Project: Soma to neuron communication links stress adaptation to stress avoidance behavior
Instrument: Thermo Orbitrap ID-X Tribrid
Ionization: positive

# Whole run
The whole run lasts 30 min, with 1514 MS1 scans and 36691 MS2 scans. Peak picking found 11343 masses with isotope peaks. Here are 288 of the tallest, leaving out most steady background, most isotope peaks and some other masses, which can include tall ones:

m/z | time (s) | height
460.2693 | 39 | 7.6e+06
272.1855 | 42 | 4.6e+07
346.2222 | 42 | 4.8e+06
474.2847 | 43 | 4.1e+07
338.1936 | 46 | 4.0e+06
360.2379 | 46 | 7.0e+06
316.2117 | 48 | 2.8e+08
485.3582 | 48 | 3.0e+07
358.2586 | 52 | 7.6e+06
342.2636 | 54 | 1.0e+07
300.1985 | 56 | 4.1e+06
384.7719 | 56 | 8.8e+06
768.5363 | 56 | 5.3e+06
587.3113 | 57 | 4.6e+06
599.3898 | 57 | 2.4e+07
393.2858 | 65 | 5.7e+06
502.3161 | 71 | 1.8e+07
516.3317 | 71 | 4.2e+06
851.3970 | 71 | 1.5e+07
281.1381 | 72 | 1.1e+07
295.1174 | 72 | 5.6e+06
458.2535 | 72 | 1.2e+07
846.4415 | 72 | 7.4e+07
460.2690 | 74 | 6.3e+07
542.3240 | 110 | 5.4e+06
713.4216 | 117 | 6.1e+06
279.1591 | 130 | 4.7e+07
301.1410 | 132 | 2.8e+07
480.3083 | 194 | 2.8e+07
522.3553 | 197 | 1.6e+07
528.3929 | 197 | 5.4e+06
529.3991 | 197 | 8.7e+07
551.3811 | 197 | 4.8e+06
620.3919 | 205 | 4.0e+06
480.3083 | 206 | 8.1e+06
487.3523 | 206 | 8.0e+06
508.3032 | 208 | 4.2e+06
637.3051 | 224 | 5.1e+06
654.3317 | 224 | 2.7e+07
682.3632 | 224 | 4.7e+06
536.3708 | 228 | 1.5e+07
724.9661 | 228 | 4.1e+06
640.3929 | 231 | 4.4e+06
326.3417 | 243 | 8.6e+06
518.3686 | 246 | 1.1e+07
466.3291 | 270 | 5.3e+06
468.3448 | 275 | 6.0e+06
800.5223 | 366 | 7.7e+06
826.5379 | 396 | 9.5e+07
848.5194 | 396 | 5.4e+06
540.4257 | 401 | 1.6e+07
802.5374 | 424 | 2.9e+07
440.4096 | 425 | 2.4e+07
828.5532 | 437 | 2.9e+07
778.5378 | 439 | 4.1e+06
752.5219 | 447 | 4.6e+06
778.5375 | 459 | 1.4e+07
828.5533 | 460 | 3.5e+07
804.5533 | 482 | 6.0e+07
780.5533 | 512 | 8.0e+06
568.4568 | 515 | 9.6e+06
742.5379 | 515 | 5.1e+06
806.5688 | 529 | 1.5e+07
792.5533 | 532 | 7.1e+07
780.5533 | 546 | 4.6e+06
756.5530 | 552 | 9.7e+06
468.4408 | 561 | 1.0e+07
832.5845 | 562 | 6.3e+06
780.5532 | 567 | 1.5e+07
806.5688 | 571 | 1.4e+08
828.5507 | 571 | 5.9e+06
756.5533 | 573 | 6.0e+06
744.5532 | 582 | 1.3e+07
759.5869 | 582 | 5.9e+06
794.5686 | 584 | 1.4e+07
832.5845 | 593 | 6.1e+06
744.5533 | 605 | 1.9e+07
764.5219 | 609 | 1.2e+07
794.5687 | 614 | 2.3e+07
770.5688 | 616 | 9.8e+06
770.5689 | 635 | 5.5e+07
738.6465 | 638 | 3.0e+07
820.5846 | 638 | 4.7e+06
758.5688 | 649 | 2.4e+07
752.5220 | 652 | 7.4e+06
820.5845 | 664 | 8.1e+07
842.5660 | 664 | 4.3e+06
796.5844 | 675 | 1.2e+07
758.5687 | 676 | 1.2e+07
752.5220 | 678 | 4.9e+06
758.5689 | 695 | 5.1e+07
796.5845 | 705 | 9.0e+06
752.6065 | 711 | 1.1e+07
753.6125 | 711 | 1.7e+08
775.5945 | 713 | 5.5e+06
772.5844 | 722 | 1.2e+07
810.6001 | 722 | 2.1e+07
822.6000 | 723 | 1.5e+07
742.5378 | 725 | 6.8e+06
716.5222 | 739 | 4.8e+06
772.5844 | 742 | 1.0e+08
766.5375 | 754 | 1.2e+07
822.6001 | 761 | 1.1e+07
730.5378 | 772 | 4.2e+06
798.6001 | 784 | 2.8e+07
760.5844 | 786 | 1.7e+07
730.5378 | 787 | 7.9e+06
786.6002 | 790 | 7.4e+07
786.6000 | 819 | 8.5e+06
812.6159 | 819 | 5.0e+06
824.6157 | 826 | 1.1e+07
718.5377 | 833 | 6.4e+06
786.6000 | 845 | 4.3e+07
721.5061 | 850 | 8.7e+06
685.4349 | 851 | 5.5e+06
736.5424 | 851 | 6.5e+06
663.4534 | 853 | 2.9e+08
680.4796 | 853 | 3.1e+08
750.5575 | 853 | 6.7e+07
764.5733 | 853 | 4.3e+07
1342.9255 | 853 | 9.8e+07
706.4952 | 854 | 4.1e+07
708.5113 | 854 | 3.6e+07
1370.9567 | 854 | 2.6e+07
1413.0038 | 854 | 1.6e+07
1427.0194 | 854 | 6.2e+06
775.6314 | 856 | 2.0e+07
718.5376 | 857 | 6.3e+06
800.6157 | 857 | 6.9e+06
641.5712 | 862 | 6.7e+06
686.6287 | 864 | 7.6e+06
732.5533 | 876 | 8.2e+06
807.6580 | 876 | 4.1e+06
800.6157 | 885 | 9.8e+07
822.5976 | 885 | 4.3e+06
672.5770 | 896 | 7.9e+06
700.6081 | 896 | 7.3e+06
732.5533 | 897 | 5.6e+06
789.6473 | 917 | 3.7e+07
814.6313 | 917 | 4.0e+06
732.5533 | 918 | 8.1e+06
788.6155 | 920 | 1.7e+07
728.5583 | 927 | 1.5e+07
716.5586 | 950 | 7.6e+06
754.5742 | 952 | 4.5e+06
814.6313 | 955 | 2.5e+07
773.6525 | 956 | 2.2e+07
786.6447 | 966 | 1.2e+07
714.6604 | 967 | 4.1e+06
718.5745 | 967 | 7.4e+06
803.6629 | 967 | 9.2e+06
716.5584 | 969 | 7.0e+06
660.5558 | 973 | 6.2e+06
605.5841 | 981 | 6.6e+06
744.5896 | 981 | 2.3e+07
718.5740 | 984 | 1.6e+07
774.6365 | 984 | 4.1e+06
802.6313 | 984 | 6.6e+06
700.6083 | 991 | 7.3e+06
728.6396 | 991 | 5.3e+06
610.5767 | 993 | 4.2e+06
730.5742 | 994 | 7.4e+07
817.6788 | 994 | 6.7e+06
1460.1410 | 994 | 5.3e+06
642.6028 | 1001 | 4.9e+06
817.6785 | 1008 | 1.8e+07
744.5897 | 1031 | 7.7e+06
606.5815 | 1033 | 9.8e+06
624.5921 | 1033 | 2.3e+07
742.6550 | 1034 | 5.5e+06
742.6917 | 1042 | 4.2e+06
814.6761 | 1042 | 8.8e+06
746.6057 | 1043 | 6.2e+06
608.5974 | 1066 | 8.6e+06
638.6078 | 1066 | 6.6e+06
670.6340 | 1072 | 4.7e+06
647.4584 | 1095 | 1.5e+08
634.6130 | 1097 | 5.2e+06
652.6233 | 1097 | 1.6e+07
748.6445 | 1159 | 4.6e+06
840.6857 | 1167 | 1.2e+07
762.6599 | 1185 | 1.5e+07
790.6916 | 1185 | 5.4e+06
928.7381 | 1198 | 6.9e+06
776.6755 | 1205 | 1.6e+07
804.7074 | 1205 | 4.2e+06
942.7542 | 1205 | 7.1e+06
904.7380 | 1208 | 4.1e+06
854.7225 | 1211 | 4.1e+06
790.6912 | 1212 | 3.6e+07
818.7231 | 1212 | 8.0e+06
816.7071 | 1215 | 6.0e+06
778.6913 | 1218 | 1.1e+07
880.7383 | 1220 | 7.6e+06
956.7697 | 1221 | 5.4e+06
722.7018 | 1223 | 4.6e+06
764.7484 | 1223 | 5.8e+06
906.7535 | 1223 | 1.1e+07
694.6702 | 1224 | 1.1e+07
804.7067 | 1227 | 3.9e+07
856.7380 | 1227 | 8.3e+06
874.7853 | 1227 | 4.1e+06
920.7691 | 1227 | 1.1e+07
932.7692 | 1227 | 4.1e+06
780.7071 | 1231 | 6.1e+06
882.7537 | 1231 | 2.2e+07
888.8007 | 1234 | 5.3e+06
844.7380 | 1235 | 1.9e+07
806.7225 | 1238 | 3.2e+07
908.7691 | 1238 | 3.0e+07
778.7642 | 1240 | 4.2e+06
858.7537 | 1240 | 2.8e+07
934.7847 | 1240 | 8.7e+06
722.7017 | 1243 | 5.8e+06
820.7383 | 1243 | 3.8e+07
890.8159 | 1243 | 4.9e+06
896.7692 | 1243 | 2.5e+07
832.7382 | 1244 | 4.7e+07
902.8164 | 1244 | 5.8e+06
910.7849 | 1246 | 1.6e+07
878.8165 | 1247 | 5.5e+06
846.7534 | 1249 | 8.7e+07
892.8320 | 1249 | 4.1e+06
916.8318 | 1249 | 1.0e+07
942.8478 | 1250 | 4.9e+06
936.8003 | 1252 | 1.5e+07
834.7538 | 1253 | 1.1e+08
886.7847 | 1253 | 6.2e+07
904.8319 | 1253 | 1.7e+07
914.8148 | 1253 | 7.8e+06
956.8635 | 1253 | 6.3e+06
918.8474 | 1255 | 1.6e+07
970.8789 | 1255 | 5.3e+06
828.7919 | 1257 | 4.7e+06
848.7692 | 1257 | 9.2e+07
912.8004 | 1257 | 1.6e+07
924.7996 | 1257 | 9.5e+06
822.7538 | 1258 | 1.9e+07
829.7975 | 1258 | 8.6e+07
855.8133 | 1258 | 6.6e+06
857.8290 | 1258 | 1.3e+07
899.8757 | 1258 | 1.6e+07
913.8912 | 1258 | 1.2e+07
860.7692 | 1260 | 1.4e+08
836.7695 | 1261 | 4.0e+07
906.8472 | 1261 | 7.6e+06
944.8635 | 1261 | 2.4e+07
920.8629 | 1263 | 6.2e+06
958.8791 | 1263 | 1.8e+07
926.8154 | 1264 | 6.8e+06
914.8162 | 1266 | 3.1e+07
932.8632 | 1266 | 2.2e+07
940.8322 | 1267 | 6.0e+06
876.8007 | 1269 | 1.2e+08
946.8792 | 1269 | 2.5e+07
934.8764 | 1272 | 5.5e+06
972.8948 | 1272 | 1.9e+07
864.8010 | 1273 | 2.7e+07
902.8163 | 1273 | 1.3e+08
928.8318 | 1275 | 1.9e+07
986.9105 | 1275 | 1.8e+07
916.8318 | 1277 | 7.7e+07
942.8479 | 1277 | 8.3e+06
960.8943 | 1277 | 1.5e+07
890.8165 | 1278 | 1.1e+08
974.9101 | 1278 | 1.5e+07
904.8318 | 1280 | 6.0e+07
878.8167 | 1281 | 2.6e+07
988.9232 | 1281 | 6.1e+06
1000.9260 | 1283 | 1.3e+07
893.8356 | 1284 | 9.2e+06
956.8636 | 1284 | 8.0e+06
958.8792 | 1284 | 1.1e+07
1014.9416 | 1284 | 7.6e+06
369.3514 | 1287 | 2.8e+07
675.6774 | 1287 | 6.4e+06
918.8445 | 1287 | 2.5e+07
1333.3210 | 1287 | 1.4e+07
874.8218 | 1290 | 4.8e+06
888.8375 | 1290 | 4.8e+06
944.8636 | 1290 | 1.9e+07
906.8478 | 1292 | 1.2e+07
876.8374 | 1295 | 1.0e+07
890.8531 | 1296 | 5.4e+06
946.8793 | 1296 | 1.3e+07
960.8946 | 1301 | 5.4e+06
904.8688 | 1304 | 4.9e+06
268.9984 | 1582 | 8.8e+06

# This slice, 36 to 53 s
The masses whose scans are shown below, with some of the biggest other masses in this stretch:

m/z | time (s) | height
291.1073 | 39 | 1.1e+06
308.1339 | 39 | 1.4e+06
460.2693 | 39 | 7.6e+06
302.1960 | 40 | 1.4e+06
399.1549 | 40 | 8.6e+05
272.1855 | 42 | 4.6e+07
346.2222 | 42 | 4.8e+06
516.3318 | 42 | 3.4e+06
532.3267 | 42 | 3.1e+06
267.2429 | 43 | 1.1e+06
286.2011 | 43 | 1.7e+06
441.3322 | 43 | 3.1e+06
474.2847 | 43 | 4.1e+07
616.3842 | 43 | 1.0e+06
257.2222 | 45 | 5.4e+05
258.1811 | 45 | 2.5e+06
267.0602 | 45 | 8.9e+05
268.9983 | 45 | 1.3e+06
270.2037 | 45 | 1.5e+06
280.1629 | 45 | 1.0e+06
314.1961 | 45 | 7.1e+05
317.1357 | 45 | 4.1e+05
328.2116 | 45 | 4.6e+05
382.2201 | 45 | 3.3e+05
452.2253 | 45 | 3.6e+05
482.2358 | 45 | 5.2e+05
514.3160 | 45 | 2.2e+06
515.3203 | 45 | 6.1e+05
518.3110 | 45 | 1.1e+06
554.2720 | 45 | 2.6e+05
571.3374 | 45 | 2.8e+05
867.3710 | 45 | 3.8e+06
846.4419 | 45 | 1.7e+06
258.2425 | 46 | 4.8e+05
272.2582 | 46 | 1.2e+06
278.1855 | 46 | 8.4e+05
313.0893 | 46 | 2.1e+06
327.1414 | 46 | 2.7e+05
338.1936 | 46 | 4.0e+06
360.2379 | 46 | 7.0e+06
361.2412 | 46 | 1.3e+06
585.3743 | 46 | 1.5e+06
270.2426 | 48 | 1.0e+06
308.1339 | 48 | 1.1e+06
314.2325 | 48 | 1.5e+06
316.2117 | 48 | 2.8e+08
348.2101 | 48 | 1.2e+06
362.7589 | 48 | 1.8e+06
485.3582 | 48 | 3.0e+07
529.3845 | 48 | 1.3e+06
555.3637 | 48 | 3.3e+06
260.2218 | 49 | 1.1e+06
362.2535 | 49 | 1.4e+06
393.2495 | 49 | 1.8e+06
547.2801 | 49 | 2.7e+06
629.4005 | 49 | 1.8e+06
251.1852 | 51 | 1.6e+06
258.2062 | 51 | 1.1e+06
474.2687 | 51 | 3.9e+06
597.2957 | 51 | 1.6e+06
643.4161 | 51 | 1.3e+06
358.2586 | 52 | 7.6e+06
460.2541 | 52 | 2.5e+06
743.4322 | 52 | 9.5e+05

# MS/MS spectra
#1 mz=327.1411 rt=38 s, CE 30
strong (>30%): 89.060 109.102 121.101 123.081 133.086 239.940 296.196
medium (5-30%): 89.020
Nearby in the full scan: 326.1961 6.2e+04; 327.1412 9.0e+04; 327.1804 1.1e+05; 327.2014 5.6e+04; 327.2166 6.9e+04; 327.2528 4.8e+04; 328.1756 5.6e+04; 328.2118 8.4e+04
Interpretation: Best ion formula, uncertain: C14H24NaO7+. Another ion of the same compound would help confirm this. The spectrum may be mixed.
Peak assignments:
- m/z 89.060 C4H9O2+
- m/z 121.101 C9H13+
- m/z 123.081 C8H11O+
- m/z 133.086 C6H13O3+

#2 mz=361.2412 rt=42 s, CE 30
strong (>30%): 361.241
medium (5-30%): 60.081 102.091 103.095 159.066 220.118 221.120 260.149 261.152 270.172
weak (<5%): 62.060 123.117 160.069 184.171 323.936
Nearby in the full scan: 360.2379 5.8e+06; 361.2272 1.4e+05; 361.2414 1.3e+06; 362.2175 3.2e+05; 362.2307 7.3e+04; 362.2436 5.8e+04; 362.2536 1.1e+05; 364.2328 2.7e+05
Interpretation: Composition C18H34NO6+; not identified further. What was isolated is the M+1 isotope of that ion.

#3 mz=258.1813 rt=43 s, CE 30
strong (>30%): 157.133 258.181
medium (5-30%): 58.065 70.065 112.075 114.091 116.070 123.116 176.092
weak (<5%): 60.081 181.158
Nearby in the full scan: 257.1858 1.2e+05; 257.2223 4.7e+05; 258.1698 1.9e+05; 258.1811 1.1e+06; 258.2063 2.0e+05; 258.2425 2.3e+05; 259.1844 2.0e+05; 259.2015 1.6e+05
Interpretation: Best ion formula, uncertain: C12H24N3O3+.
Peak assignments:
- m/z 58.065 C3H8N+
- m/z 60.081 C3H10N+
- m/z 70.065 C4H8N+
- m/z 112.075 C6H10NO+
- m/z 114.091 C6H12NO+
- m/z 116.070 C5H10NO2+
- m/z 123.116 C9H15+
- m/z 157.133 C8H17N2O+
- m/z 258.181 C12H24N3O3+ precursor

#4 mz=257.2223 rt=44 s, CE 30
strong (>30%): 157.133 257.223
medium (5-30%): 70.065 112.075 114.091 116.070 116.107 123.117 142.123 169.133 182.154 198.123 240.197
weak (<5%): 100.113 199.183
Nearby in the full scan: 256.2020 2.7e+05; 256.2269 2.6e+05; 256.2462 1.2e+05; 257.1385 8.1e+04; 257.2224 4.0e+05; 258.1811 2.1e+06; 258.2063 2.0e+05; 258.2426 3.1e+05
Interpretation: Composition C14H29N2O2+; not identified further.
Peak assignments:
- m/z 70.065 C4H8N+
- m/z 100.113 C6H14N+
- m/z 112.075 C6H10NO+
- m/z 114.091 C6H12NO+
- m/z 116.070 C5H10NO2+
- m/z 116.107 C6H14NO+
- m/z 123.117 C9H15+
- m/z 142.123 C8H16NO+
- m/z 157.133 C8H17N2O+
- m/z 169.133 C9H17N2O+ (loss of C5H12O)
- m/z 182.154 C11H20NO+ (loss of C3H9NO)
- m/z 257.223 C14H29N2O2+ precursor

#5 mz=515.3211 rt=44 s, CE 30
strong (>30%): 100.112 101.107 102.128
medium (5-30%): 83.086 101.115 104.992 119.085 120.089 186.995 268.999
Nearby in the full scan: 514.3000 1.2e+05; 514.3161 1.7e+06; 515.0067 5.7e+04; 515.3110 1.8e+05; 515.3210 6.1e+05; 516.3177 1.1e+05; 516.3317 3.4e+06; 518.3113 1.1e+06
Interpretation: Best ion formula, uncertain: C30H44NO6+. What was isolated is the M+1 isotope of that ion.

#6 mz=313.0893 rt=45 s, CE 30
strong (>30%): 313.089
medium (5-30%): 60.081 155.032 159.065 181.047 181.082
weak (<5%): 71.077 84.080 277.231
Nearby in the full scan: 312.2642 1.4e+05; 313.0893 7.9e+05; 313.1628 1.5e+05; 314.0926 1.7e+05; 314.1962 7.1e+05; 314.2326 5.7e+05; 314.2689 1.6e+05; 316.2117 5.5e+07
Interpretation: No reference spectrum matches. Formula: undetermined. Neutral losses: C5H8O4 to 181.047. Small ions: 159.065 C7H11O4+, 84.080 C5H10N+, 60.081 C3H10N+.

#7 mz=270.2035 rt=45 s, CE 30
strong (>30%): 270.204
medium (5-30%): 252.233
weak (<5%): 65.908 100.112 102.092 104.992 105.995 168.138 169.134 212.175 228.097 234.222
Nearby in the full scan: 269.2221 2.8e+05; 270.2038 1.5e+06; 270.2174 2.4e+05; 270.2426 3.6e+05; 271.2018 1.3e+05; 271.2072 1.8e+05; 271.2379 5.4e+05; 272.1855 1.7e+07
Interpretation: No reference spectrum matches. Formula: undetermined. Small ions: 102.092 C5H12NO+, 100.112 C6H14N+.

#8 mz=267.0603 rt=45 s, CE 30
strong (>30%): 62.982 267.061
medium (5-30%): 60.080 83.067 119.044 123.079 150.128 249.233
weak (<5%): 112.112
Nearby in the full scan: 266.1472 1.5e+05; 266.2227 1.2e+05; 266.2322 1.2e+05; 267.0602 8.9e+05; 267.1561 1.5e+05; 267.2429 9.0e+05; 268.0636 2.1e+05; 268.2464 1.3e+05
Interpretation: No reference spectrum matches. Formula: undetermined. Small ions: 60.080 C3H10N+. The spectrum may be mixed.

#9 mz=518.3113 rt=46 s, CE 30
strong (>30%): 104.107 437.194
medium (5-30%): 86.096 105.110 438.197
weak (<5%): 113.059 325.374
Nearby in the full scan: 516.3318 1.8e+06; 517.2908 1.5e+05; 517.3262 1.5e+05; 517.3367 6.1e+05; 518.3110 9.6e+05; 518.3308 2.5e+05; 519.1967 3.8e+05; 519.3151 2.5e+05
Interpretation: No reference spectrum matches. Formula: undetermined. Small ions: 104.107 C5H14NO+, 86.096 C5H12N+. Commonly read as 104.107 (choline), though other structures fit.

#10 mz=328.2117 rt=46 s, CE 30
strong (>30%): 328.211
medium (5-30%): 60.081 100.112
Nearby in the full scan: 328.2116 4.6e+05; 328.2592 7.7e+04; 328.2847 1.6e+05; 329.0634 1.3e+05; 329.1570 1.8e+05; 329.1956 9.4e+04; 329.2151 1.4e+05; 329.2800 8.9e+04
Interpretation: Best ion formula, uncertain: C17H30NO5+. This scan alone may not settle the call.
Peak assignments:
- m/z 60.081 C3H10N+
- m/z 100.112 C6H14N+
- m/z 328.211 C17H30NO5+ precursor

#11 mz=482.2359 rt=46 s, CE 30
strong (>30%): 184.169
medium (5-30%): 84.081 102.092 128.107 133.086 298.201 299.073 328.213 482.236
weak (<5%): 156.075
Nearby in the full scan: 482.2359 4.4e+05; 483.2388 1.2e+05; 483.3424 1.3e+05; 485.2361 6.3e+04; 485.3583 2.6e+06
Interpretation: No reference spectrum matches. Tentative formulas, best first: C22H37NNaO9+ 0.77. The first would be C22H37NO9 as [M+Na]+. Assuming C22H37NNaO9+: peaks explained: 299.073 C11H16NaO8+, 298.201 C16H28NO4+, 184.169 C11H22NO+, 133.086 C6H13O3+, 128.107 C7H14NO+, 102.092 C5H12NO+, 84.081 C5H10N+.

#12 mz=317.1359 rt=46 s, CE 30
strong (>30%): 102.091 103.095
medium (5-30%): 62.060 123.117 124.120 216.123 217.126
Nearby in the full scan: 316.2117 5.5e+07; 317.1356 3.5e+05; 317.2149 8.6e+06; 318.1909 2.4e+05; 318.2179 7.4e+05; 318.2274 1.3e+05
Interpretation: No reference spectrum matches. Formula: undetermined. Small ions: 123.117 C9H15+, 102.091 C5H12NO+, 62.060 C2H8NO+. The spectrum may be mixed.

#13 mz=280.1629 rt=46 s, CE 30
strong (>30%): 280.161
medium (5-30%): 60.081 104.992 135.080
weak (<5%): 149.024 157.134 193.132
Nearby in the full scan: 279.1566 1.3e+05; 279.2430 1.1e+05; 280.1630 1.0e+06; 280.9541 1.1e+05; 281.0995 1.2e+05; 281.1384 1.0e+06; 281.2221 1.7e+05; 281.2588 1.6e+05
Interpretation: Best ion formula, uncertain: C12H23N3NaO3+. Another ion of the same compound would help confirm this.
Peak assignments:
- m/z 60.081 C3H10N+
- m/z 135.080 C9H11O+
- m/z 149.024 C8H5O3+
- m/z 157.134 C8H17N2O+
- m/z 193.132 C9H18N2NaO+ (loss of C3H5NO2)
- m/z 280.161 C12H23N3NaO3+ precursor

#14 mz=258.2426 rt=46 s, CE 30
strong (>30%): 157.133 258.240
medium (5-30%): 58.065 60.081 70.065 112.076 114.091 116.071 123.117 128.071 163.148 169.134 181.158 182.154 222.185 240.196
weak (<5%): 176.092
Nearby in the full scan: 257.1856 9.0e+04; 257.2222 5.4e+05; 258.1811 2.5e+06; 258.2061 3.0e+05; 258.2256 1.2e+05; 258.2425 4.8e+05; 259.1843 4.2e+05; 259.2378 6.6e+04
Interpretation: Best ion formula, uncertain: C15H32NO2+. This scan alone may not settle the call. The spectrum may be mixed.

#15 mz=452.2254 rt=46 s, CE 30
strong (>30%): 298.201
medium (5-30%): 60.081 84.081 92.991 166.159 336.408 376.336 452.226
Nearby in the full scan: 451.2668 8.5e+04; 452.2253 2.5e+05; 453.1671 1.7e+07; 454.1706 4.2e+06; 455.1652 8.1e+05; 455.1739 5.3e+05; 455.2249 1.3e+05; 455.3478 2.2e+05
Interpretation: Likely formula C21H35NO8 ([M+Na]+, ion C21H35NNaO8+). This scan alone may not settle the call.
Possible structures for C21H35NO8 [M+Na]+ (probability):
- 37% COC(=O)CCC(=O)OCCN1C(C)(C)CC(OC(=O)CCC(=O)OC)CC1(C)C
- 63% none of these
Peak assignments:
- m/z 60.081 C3H10N+
- m/z 84.081 C5H10N+
- m/z 166.159 C11H20N+
- m/z 298.201 C16H28NO4+
- m/z 452.226 C21H35NNaO8+ precursor

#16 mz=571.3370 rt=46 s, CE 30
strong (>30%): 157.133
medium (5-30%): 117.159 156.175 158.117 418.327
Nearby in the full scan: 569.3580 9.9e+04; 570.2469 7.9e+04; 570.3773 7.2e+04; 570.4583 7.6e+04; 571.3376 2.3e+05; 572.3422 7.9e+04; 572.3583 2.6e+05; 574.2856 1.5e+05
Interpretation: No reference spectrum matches. Formula: undetermined. Small ions: 158.117 C8H16NO2+, 157.133 C8H17N2O+.

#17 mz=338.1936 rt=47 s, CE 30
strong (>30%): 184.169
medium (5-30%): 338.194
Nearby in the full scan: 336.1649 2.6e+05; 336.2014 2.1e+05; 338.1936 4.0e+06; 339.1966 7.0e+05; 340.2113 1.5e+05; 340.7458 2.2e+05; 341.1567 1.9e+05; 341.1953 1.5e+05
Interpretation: Tentatively COC(=O)CCC(=O)OCCN1C(C)(C)CC(O)CC1(C)C or a related isomer (C16H29NO5, [M+Na]+). Another ion of the same compound would help confirm this.
Peak assignments:
- m/z 184.169 C11H22NO+
- m/z 338.194 C16H29NNaO5+ precursor

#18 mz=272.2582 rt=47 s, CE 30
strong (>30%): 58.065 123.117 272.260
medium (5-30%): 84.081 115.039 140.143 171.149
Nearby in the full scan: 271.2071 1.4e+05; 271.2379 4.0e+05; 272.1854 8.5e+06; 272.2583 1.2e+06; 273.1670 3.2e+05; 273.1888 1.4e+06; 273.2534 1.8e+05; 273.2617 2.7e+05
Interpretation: Likely formula C16H33NO2 ([M+H]+, ion C16H34NO2+). The spectrum may be mixed.
Peak assignments:
- m/z 58.065 C3H8N+
- m/z 84.081 C5H10N+
- m/z 123.117 C9H15+
- m/z 140.143 C9H18N+
- m/z 272.260 C16H34NO2+ precursor

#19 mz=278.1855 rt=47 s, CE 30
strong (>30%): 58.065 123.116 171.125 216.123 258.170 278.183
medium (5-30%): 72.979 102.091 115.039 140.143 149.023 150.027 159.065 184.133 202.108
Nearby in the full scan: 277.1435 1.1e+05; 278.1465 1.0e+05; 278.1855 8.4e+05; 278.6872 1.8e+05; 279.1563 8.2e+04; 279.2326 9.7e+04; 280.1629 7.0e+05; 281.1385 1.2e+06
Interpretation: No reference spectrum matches. Formula: undetermined. Small ions: 140.143 C9H18N+, 123.116 C9H15+, 102.091 C5H12NO+, 58.065 C3H8N+.

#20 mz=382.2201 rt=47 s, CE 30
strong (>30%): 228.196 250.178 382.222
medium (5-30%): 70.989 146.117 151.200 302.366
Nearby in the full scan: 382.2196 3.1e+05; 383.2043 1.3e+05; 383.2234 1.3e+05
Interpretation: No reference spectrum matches. Formula: undetermined. Neutral losses: C5H8O4 to 250.178. Small ions: 146.117 C7H16NO2+.

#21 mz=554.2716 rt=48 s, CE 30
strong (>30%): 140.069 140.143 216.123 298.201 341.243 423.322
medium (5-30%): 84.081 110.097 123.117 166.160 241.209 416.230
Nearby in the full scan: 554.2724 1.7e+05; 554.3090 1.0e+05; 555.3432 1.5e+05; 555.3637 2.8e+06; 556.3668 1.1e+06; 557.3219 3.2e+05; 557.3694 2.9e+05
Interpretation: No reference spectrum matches. Formula: undetermined. Small ions: 140.143 C9H18N+, 123.117 C9H15+, 84.081 C5H10N+. Commonly read as 84.081 (lysine or pipecolate immonium), though other structures fit.

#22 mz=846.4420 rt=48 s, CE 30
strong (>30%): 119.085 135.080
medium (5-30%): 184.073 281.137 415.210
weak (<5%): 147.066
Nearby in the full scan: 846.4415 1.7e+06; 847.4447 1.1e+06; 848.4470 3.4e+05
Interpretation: Best ion formula, uncertain: C48H64NO12+. Another ion of the same compound would help confirm this.
Peak assignments:
- m/z 119.085 C9H11+
- m/z 135.080 C9H11O+
- m/z 147.066 C6H11O4+
- m/z 281.137 C15H21O5+
- m/z 415.210 C24H31O6+

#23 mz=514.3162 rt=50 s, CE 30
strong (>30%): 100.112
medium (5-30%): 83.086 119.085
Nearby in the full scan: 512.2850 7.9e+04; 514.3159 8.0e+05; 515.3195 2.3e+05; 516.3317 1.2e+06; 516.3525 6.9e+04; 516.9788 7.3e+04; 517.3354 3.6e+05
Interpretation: Best ion formula, uncertain: C30H44NO6+.
Peak assignments:
- m/z 83.086 C6H11+
- m/z 100.112 C6H14N+
- m/z 119.085 C9H11+

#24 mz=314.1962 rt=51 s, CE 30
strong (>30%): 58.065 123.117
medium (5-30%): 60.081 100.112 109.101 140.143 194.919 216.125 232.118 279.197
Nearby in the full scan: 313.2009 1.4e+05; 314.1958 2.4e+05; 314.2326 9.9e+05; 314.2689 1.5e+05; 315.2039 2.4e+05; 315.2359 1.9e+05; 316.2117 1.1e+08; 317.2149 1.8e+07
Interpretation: Best ion formula, uncertain: C16H28NO5+. The spectrum may be mixed.
Possible structures for C16H27NO5 [M+H]+ (probability):
- 15% CC(=O)CC(=O)OC(C)C(=O)OC1CC(C)(C)NC(C)(C)C1
- 85% none of these
Peak assignments:
- m/z 58.065 C3H8N+
- m/z 60.081 C3H10N+
- m/z 100.112 C6H14N+
- m/z 109.101 C8H13+
- m/z 123.117 C9H15+
- m/z 140.143 C9H18N+
- m/z 232.118 C10H18NO5+ (loss of C6H10)

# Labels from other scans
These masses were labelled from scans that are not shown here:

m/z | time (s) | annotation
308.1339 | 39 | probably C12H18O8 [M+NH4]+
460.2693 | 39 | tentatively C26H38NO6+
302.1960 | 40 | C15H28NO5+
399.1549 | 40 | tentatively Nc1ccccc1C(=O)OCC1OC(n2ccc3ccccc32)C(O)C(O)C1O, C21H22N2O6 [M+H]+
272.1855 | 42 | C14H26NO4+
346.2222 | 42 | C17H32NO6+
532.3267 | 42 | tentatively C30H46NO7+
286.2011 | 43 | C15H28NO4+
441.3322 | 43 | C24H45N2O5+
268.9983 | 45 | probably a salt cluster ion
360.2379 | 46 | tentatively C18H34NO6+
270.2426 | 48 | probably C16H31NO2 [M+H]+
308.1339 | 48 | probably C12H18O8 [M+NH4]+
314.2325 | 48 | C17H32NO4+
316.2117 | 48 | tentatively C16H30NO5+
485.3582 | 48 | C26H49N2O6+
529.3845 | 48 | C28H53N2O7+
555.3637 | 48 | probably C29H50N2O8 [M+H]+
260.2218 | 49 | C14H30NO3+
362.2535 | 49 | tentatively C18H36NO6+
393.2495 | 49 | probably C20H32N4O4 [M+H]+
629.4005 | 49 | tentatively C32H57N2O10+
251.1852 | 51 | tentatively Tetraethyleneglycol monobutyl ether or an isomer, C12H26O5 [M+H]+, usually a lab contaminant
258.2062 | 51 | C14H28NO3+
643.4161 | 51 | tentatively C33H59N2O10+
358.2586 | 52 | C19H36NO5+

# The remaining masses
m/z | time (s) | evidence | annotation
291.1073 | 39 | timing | probably [M+H]+ of the molecule that gives 308.1339 (C12H18O8)
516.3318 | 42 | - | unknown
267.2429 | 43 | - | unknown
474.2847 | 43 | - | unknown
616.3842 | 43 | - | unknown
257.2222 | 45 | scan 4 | C14H29N2O2+
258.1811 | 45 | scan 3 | tentatively C12H24N3O3+
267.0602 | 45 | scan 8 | unknown
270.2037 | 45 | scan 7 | unknown
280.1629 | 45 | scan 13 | tentatively C12H23N3NaO3+
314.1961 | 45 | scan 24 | tentatively C16H28NO5+ (the spectrum may be mixed)
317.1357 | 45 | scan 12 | unknown
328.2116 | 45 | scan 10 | tentatively C17H30NO5+
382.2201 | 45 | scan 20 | unknown
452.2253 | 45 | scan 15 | probably C21H35NO8 [M+Na]+
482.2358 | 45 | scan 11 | unknown
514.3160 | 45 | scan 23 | tentatively C30H44NO6+
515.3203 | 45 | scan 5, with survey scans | probably an isotope peak of 514.3160
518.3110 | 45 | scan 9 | unknown
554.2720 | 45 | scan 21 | unknown
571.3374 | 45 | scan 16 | unknown
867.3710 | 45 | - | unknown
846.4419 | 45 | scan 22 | tentatively C48H64NO12+
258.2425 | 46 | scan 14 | tentatively C15H32NO2+ (the spectrum may be mixed)
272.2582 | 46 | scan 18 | probably C16H33NO2 [M+H]+ (the spectrum may be mixed)
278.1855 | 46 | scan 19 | unknown
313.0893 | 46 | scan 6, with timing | probably [M+Na]+ of the molecule that gives 308.1339 (C12H18O8)
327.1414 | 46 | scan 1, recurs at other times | tentatively C14H24NaO7+ (the spectrum may be mixed) (perhaps background, or a peak's tail)
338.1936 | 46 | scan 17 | tentatively COC(=O)CCC(=O)OCCN1C(C)(C)CC(O)CC1(C)C or an isomer, C16H29NO5 [M+Na]+, usually a lab contaminant
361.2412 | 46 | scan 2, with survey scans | probably an isotope peak of 360.2379
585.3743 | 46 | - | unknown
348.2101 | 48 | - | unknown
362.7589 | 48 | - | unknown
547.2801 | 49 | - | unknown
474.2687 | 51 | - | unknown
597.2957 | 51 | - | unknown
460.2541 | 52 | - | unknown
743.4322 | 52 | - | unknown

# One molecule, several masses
- At 39 s, 2 masses probably come from one molecule, C12H18O8: 308.1339 [M+NH4]+ and 291.1073 [M+H]+.
- At 48 s, 2 masses probably come from one molecule, C12H18O8: 308.1339 [M+NH4]+ and 313.0893 [M+Na]+.